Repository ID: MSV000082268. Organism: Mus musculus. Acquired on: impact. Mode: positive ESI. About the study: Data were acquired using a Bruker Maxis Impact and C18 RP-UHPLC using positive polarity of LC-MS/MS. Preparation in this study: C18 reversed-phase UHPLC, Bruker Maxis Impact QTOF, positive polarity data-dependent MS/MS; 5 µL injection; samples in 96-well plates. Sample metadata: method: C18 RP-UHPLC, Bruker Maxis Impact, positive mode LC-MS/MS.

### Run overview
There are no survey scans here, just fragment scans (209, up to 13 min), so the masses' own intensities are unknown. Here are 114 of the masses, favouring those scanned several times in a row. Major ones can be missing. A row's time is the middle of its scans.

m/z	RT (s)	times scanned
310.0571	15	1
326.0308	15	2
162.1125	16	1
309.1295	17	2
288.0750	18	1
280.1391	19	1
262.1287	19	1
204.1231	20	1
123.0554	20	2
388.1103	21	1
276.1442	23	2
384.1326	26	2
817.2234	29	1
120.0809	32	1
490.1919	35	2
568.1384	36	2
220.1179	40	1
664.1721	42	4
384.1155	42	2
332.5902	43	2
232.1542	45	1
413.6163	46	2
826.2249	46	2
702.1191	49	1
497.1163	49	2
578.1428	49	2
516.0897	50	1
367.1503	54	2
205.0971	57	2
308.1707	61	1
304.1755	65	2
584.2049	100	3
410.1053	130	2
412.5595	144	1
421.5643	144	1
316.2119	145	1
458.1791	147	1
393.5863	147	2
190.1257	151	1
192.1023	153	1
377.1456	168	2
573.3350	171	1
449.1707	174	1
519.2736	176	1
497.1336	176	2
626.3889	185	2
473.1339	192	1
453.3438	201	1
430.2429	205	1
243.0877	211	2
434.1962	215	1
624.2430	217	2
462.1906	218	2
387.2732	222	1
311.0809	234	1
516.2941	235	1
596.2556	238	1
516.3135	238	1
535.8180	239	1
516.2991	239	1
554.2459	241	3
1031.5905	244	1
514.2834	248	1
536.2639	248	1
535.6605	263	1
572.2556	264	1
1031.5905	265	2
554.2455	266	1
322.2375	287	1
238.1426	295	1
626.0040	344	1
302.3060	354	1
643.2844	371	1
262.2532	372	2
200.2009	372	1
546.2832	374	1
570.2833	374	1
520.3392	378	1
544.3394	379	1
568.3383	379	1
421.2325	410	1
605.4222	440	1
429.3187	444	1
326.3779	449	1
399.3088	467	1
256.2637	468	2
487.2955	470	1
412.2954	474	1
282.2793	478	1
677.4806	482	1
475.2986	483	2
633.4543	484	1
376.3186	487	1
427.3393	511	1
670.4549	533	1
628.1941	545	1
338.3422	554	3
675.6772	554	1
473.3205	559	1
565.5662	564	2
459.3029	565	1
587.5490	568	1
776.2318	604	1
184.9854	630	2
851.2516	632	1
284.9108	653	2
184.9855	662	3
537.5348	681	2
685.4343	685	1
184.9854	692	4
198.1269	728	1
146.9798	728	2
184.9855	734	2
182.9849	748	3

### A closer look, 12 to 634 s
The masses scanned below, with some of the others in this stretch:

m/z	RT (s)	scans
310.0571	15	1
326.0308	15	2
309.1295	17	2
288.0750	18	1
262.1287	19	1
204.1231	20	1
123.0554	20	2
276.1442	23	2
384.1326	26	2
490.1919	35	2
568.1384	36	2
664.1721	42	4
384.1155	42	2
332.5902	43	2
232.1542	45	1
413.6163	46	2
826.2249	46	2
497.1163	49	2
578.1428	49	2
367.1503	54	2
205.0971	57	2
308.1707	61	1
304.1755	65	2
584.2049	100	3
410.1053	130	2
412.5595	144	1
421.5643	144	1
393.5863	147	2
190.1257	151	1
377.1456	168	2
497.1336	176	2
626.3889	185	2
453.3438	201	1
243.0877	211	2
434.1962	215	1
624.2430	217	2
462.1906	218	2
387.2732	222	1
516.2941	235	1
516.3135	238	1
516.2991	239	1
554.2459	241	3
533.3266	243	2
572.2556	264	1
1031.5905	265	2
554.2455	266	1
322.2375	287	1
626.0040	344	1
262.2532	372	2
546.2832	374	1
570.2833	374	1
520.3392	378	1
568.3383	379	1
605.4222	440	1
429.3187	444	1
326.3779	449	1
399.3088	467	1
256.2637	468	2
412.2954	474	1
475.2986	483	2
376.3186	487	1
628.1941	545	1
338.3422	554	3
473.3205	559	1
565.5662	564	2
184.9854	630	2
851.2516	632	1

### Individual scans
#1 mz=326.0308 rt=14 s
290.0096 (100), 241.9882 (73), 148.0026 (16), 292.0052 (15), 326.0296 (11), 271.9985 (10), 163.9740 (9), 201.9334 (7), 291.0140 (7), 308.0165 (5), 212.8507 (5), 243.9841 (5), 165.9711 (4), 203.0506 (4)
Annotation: Ion C8H17KNO8S+, likely [M+K]+ of C8H17NO8S; structure open. Class: Organic sulfonic acids and derivatives. This ion alone may not settle the call.
Peak formulas, by exact mass: m/z 163.9740 C5H3KNO3+ | m/z 241.9882 C7H9KNO4S+ | m/z 271.9985 C8H11KNO5S+ loss of 3 H2O | m/z 290.0096 C8H13KNO6S+ loss of 2 H2O | m/z 326.0296 precursor

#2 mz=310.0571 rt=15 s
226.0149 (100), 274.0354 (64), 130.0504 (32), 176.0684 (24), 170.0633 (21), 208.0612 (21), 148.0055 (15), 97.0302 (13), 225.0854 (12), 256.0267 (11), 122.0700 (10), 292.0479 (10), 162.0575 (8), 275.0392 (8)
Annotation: Appears at about the same time as scan 1, and together they fit one molecule, C8H17NO8S, as [M+K]+ there and [M+Na]+ here. The ion is then C8H17NNaO8S+.
Peak formulas, by exact mass: m/z 130.0504 C5H8NO3+ | m/z 148.0055 C4H6NO3S+ | m/z 162.0575 C6H12NO2S+

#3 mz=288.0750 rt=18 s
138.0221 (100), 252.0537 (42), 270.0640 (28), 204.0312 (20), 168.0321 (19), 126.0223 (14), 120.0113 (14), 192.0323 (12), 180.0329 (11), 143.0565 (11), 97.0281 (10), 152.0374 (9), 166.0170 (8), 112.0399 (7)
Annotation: Comes out with scan 1, and together they fit one molecule, C8H17NO8S, as [M+K]+ there and [M+H]+ here. That would make the ion C8H18NO8S+.
Peak formulas, by exact mass: m/z 97.0281 C5H5O2+ | m/z 120.0113 C3H6NO2S+ | m/z 126.0223 C2H8NO3S+ | m/z 138.0221 C3H8NO3S+ | m/z 152.0374 C4H10NO3S+ | m/z 166.0170 C4H8NO4S+ | m/z 168.0321 C4H10NO4S+ | m/z 180.0329 C5H10NO4S+ | m/z 192.0323 C6H10NO4S+ | m/z 252.0537 C8H14NO6S+ loss of 2 H2O | m/z 270.0640 C8H16NO7S+ loss of H2O

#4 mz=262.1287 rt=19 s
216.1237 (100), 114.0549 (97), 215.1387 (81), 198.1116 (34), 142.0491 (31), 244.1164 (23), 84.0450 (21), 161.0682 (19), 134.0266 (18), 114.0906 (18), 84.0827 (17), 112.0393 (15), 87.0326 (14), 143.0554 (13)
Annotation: Ion formula C11H20NO6+; adduct and structure open.
Peak formulas, by exact mass: m/z 84.0450 C4H6NO+ | m/z 112.0393 C5H6NO2+ | m/z 114.0549 C5H8NO2+ | m/z 114.0906 C6H12NO+ | m/z 142.0491 C6H8NO3+ | m/z 198.1116 C10H16NO3+ loss of CH2O2 + H2O | m/z 216.1237 C10H18NO4+ loss of CH2O2

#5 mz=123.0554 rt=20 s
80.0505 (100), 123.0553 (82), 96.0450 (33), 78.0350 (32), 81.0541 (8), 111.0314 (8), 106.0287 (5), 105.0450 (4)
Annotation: Ion formula C6H7N2O+; adduct and structure open. A better scan would help confirm this.

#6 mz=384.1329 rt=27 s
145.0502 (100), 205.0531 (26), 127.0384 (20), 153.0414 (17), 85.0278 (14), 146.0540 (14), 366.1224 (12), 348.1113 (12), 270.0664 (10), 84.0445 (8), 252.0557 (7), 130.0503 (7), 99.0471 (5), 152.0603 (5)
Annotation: Losses from the precursor: H2O to 366.1224, 2 H2O to 348.1113. Low-mass fragments fit 130.0503 C5H8NO3+, 85.0278 C4H5O2+, 84.0445 C4H6NO+. No formula scored well. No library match.

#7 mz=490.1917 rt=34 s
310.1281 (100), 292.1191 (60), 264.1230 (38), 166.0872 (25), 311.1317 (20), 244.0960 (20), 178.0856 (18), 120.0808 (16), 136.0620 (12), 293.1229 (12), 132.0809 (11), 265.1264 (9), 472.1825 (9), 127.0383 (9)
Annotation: Ion C21H32NO12+, likely [M+H]+ of C21H31NO12; structure open.
Peak formulas, by exact mass: m/z 120.0808 C8H10N+ | m/z 127.0383 C6H7O3+ | m/z 132.0809 C9H10N+ | m/z 178.0856 C10H12NO2+ | m/z 244.0960 C14H14NO3+ | m/z 264.1230 C14H18NO4+ | m/z 310.1281 C15H20NO6+ | m/z 472.1825 C21H30NO11+ loss of H2O
Possible structures for C21H31NO12 [M+H]+ (probability): 24% O=C(O)C(Cc1ccccc1)NCC1(O)OCC(O)C(OC2OC(CO)C(O)C(O)C2O)C1O | 6% O=C(O)C(Cc1ccccc1)NCC1(O)OC(CO)C(OC2OC(CO)C(O)C(O)C2O)C1O (in silico) | 70% other

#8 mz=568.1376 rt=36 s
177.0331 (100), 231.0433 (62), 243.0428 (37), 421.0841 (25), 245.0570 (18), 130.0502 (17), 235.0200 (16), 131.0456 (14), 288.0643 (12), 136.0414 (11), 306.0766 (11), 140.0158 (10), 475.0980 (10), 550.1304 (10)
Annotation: C26H21F3N7O3S+ fits the precursor's mass; [M+H]+ of C26H20F3N7O3S. Structure not assigned.
Peak formulas, by exact mass: m/z 130.0502 C5H8NO3+ | m/z 131.0456 C4H7N2O3+ | m/z 475.0980 C23H16FN6O3S+ loss of C3H5F2N

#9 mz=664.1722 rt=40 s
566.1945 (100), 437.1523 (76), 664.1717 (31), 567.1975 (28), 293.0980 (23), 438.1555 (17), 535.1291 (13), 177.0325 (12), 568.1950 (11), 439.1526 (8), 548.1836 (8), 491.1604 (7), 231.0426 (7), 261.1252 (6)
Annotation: Losses from the precursor: H3PO4 to 566.1945, C5H7NO3 to 535.1291. No formula scored well. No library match.

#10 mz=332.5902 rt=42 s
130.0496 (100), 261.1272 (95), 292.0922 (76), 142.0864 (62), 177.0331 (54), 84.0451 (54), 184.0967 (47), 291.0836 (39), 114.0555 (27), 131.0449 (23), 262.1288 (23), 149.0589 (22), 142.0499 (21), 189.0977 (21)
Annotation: Low-mass fragments fit 130.0496 C5H8NO3+, 114.0555 C5H8NO2+. No formula scored well. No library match.

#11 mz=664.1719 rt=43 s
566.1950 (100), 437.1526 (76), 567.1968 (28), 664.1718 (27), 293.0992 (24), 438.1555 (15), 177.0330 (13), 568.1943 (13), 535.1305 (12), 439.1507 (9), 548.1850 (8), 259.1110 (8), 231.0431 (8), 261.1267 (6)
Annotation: Losses from the precursor: H3PO4 to 566.1950, C5H7NO3 to 535.1305. No formula scored well. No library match.

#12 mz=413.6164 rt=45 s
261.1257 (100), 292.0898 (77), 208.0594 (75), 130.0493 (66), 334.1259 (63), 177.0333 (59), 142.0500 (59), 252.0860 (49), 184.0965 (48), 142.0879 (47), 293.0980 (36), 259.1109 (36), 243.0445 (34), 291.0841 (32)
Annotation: Low-mass fragments fit 142.0500 C6H8NO3+, 130.0493 C5H8NO3+. No formula scored well. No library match.

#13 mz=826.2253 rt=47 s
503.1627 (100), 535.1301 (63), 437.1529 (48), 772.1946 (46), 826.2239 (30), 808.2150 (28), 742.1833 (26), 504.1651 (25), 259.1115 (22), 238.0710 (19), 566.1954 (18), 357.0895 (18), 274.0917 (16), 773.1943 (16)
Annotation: Losses from the precursor: H2O to 808.2150, 3 H2O to 772.1946. No formula scored well. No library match.

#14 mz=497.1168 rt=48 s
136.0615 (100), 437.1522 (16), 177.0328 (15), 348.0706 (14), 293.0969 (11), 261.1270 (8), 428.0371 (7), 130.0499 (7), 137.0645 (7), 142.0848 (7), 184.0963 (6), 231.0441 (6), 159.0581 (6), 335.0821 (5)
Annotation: Low-mass fragments fit 136.0615 C5H6N5+, 130.0499 C5H8NO3+. Possible markers: 136.0615 (protonated adenine). No formula scored well. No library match.

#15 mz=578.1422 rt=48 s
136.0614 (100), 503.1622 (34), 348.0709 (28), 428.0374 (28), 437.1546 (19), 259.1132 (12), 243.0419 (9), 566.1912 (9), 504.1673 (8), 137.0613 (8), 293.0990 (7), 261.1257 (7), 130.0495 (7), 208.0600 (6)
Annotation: Low-mass fragments fit 136.0614 C5H6N5+, 130.0495 C5H8NO3+. Possible markers: 136.0614 (protonated adenine). No formula scored well. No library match.

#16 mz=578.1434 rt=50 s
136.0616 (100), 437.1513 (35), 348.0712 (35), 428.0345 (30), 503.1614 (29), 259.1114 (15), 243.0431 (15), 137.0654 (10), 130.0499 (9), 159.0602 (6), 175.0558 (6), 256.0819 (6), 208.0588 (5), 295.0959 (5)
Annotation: Low-mass fragments fit 136.0616 C5H6N5+, 130.0499 C5H8NO3+. Possible markers: 136.0616 (protonated adenine). No formula scored well. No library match.

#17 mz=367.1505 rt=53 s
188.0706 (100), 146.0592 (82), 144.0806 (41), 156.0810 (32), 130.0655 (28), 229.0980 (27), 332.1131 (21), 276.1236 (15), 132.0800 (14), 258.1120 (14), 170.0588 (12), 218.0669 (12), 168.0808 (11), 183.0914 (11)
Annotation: Likely 1-beta-D-Glucopyranosyl-L-tryptophan, NC(Cc1cn(C2OC(CO)C(O)C(O)C2O)c2ccccc12)C(=O)O (C17H22N2O7, [M+H]+).
Peak formulas, by exact mass: m/z 130.0655 C9H8N+ indolylmethyl (quinolinium) | m/z 132.0800 C9H10N+ | m/z 144.0806 C10H10N+ | m/z 146.0592 C9H8NO+ | m/z 156.0810 C11H10N+ | m/z 168.0808 C12H10N+ | m/z 183.0914 C12H11N2+ | m/z 188.0706 C11H10NO2+ | m/z 229.0980 C13H13N2O2+ | m/z 258.1120 C15H16NO3+ | m/z 276.1236 C15H18NO4+ loss of C2H5NO3 | m/z 332.1131 C17H18NO6+ loss of H2O + NH3
Possible structures for C17H22N2O7 [M+H]+ (probability): 71% 1-beta-D-Glucopyranosyl-L-tryptophan, NC(Cc1cn(C2OC(CO)C(O)C(O)C2O)c2ccccc12)C(=O)O | 9% Tryptophan 2-C-mannoside, NC(Cc1c(C2OC(CO)C(O)C(O)C2O)[nH]c2ccccc12)C(=O)O | 20% other

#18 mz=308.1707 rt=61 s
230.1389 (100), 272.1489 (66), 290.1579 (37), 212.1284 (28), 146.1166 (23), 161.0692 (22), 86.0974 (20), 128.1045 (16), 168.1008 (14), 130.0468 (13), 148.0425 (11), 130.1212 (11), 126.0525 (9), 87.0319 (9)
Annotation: Losses from the precursor: 2 H2O to 272.1489, C6H10O5 to 146.1166. No formula scored well. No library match.

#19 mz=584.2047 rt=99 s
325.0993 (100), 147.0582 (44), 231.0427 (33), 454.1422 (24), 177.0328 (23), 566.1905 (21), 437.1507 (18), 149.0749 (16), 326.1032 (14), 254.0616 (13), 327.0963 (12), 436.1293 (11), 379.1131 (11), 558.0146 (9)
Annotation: Best ion formula, uncertain: C21H38N5O10S2+.
Peak formulas, by exact mass: m/z 147.0582 C5H11N2OS+ | m/z 149.0749 C5H13N2OS+ | m/z 254.0616 C6H12N3O8+ | m/z 327.0963 C9H19N4O7S+ | m/z 454.1422 C15H28N5O7S2+

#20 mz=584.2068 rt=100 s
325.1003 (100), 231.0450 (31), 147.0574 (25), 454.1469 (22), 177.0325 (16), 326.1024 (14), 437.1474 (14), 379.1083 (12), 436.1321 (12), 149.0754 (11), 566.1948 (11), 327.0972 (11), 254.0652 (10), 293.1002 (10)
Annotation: Best ion formula, uncertain: C21H38N5O10S2+.
Peak formulas, by exact mass: m/z 231.0450 C4H11N2O9+ | m/z 254.0652 C11H12NO6+ | m/z 436.1321 C15H26N5O6S2+ | m/z 454.1469 C20H28N3O5S2+ | m/z 566.1948 C21H36N5O9S2+ loss of H2O

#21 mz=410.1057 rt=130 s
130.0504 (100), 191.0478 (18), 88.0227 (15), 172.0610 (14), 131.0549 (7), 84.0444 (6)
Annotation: Best ion formula, uncertain: C14H24N3O7S2+.
Peak formulas, by exact mass: m/z 84.0444 C4H6NO+ | m/z 130.0504 C5H8NO3+ | m/z 172.0610 C7H10NO4+
Possible structures for C14H23N3O7S2 [M+H]+ (probability): 12% CSCSCC(NC(=O)CCC(NC(C)=O)C(=O)O)C(=O)NCC(=O)O (in silico) | 88% other

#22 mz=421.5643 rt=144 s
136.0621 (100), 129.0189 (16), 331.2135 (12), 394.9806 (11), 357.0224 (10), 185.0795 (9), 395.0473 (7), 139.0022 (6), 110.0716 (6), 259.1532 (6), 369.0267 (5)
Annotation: Low-mass fragments fit 136.0621 C5H6N5+, 110.0716 C5H8N3+. Possible markers: 136.0621 (protonated adenine). No formula scored well. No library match.

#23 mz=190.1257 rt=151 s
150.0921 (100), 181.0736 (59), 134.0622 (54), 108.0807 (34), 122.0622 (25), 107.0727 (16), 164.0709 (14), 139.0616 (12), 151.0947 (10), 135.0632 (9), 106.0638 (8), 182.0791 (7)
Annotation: Losses from the precursor: C4H8 to 134.0622, C5H8 to 122.0622. No formula scored well. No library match.

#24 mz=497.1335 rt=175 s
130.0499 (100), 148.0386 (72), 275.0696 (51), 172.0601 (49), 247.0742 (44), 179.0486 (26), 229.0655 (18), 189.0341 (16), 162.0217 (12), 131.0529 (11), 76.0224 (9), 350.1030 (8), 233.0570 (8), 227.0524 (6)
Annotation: Ion C20H25N4O9S+, likely [M+H]+ of C20H24N4O9S; structure open. Class: Carboxylic acids and derivatives.
Peak formulas, by exact mass: m/z 76.0224 C2H6NS+ | m/z 130.0499 C5H8NO3+ | m/z 148.0386 C8H6NO2+ | m/z 162.0217 C5H8NO3S+ | m/z 172.0601 C7H10NO4+ | m/z 227.0524 C14H11OS+ | m/z 229.0655 C17H9O+ | m/z 247.0742 C9H15N2O4S+
Possible structures for C20H24N4O9S [M+H]+ (probability): 10% CC(=O)NC(CCC(=O)NC(CSC(=O)c1ccccc1NC=O)C(=O)NCC(=O)O)C(=O)O (in silico) | 90% other

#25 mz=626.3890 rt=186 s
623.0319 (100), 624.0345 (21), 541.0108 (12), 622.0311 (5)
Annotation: Best ion formula, uncertain: C29H52N7O8+. A better scan would help confirm this. Much of the strong signal is not assigned to this ion.

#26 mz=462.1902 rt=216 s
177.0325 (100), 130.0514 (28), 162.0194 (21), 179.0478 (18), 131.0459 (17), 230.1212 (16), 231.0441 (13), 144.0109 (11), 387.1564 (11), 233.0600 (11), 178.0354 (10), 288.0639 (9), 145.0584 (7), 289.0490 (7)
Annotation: Ion C19H32N3O8S+, likely [M+H]+ of C19H31N3O8S; structure open. Class: Carboxylic acids and derivatives.
Peak formulas, by exact mass: m/z 131.0459 C4H7N2O3+ | m/z 144.0109 C5H6NO2S+ | m/z 230.1212 C11H20NO2S+ | m/z 233.0600 C16H9O2+ | m/z 288.0639 C10H14N3O5S+ | m/z 289.0490 C10H13N2O6S+

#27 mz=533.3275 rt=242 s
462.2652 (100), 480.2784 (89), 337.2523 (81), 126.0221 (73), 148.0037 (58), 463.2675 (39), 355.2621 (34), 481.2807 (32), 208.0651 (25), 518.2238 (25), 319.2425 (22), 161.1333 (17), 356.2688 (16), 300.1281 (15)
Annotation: [M+NH4]+ of C26H45NO7S; a weak lead is taurohyocholic acid, CC(CCC(=O)NCCS(=O)(=O)O)C1CCC2C3C(O)C(O)C4CC(O)CCC4(C)C3CCC12C or something close to it. A better scan would help confirm this.
Peak formulas, by exact mass: m/z 126.0221 C2H8NO3S+ | m/z 161.1333 C12H17+ | m/z 319.2425 C24H31+ | m/z 355.2621 C24H35O2+ | m/z 480.2784 C26H42NO5S+ loss of 2 H2O + NH3
Possible structures for C26H45NO7S [M+NH4]+ (probability): 32% taurohyocholic acid, CC(CCC(=O)NCCS(=O)(=O)O)C1CCC2C3C(O)C(O)C4CC(O)CCC4(C)C3CCC12C | 8% CC(CCC(=O)NCCS(=O)(=O)O)C1CCC2C3(O)CCC4CC(O)CCC4(C)C3CC(O)C12C | 3% CC(CCC(=O)NCCS(=O)(=O)O)C1CCC2C3C(O)CC4CC(O)CCC4(C)C3(O)CCC12C | 57% other

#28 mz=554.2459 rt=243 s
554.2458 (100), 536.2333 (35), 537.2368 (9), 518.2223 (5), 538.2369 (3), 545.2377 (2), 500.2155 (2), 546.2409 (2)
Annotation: Candidate ion formulas, none certain: C23H40NO14+, score 0.63. If right, neutral C23H39NO14, [M+H]+. Assuming C23H40NO14+: assigned product ions: 536.2333 C23H38NO13+, 518.2223 C23H36NO12+. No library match.

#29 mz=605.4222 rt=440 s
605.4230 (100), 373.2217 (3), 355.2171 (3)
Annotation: Best ion formula, uncertain: C30H62NaO10+. This ion alone may not settle the call.

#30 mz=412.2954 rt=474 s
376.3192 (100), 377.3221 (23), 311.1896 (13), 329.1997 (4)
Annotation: Losses from the precursor: HCl to 376.3192. No formula scored well. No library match.

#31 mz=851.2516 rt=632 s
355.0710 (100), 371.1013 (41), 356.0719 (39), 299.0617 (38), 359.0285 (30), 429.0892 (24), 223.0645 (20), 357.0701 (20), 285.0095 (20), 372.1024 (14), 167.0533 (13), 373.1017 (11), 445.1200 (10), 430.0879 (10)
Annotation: Reads as siloxane background ion.

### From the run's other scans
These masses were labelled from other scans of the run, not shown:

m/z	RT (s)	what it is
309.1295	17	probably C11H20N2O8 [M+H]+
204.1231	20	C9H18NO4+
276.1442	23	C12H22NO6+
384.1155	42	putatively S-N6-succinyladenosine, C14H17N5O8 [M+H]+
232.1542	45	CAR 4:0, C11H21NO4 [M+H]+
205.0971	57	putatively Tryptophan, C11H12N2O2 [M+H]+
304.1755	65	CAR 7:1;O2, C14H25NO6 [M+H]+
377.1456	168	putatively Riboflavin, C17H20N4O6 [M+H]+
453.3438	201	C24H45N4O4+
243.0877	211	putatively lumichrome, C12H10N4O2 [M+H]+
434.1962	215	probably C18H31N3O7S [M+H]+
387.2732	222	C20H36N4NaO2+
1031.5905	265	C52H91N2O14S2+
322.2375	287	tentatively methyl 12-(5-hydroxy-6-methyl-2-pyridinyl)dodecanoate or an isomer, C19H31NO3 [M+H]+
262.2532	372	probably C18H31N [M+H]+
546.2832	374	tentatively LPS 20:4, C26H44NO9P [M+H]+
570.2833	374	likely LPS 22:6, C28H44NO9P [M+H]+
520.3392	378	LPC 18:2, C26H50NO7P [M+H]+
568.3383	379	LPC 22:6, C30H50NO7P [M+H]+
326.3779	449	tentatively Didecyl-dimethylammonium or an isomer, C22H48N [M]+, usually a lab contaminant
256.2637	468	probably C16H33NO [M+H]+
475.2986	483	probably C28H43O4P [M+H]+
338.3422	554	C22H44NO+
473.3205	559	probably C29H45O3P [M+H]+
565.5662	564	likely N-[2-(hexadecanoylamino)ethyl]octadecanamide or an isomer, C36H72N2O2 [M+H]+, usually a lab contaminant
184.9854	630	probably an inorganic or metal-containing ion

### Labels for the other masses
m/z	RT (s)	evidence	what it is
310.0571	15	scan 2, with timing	probably [M+Na]+ of the molecule that gives 288.0750 (C8H17NO8S)
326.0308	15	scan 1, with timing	probably [M+K]+ of the molecule that gives 288.0750 (C8H17NO8S)
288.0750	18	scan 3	probably C8H17NO8S [M+H]+
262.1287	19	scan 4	C11H20NO6+
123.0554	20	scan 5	probably C6H7N2O+
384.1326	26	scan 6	not assigned
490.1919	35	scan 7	probably C21H31NO12 [M+H]+
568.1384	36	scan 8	probably C26H20F3N7O3S [M+H]+
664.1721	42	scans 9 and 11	not assigned
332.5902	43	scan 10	not assigned
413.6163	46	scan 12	not assigned
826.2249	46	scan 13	not assigned
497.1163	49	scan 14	not assigned
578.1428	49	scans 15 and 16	not assigned
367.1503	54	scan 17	likely 1-beta-D-Glucopyranosyl-L-tryptophan, C17H22N2O7 [M+H]+
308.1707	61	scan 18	not assigned
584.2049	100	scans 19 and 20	tentatively C21H38N5O10S2+
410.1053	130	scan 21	tentatively C14H24N3O7S2+
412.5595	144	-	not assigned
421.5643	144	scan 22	not assigned
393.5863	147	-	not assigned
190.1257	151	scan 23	not assigned
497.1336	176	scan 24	probably C20H24N4O9S [M+H]+
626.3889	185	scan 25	tentatively C29H52N7O8+ (the spectrum may be mixed)
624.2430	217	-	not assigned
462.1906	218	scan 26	probably C19H31N3O8S [M+H]+
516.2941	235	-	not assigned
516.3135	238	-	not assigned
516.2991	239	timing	probably [M+H]+ of the molecule that gives 533.3266 (tentatively taurohyocholic acid or an isomer)
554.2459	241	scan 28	not assigned
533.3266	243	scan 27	tentatively taurohyocholic acid or an isomer, C26H45NO7S [M+NH4]+
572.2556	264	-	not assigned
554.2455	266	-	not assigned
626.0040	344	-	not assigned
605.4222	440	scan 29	tentatively C30H62NaO10+
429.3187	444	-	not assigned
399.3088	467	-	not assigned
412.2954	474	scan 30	not assigned
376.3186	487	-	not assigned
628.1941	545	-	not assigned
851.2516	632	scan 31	probably a siloxane background ion

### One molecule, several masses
- At 18 s, 3 masses probably come from one molecule, C8H17NO8S: 288.0750 [M+H]+, 310.0571 [M+Na]+ and 326.0308 [M+K]+.
- At 243 s, 2 masses probably come from one molecule, tentatively taurohyocholic acid or an isomer (C26H45NO7S): 533.3266 [M+NH4]+ and 516.2991 [M+H]+.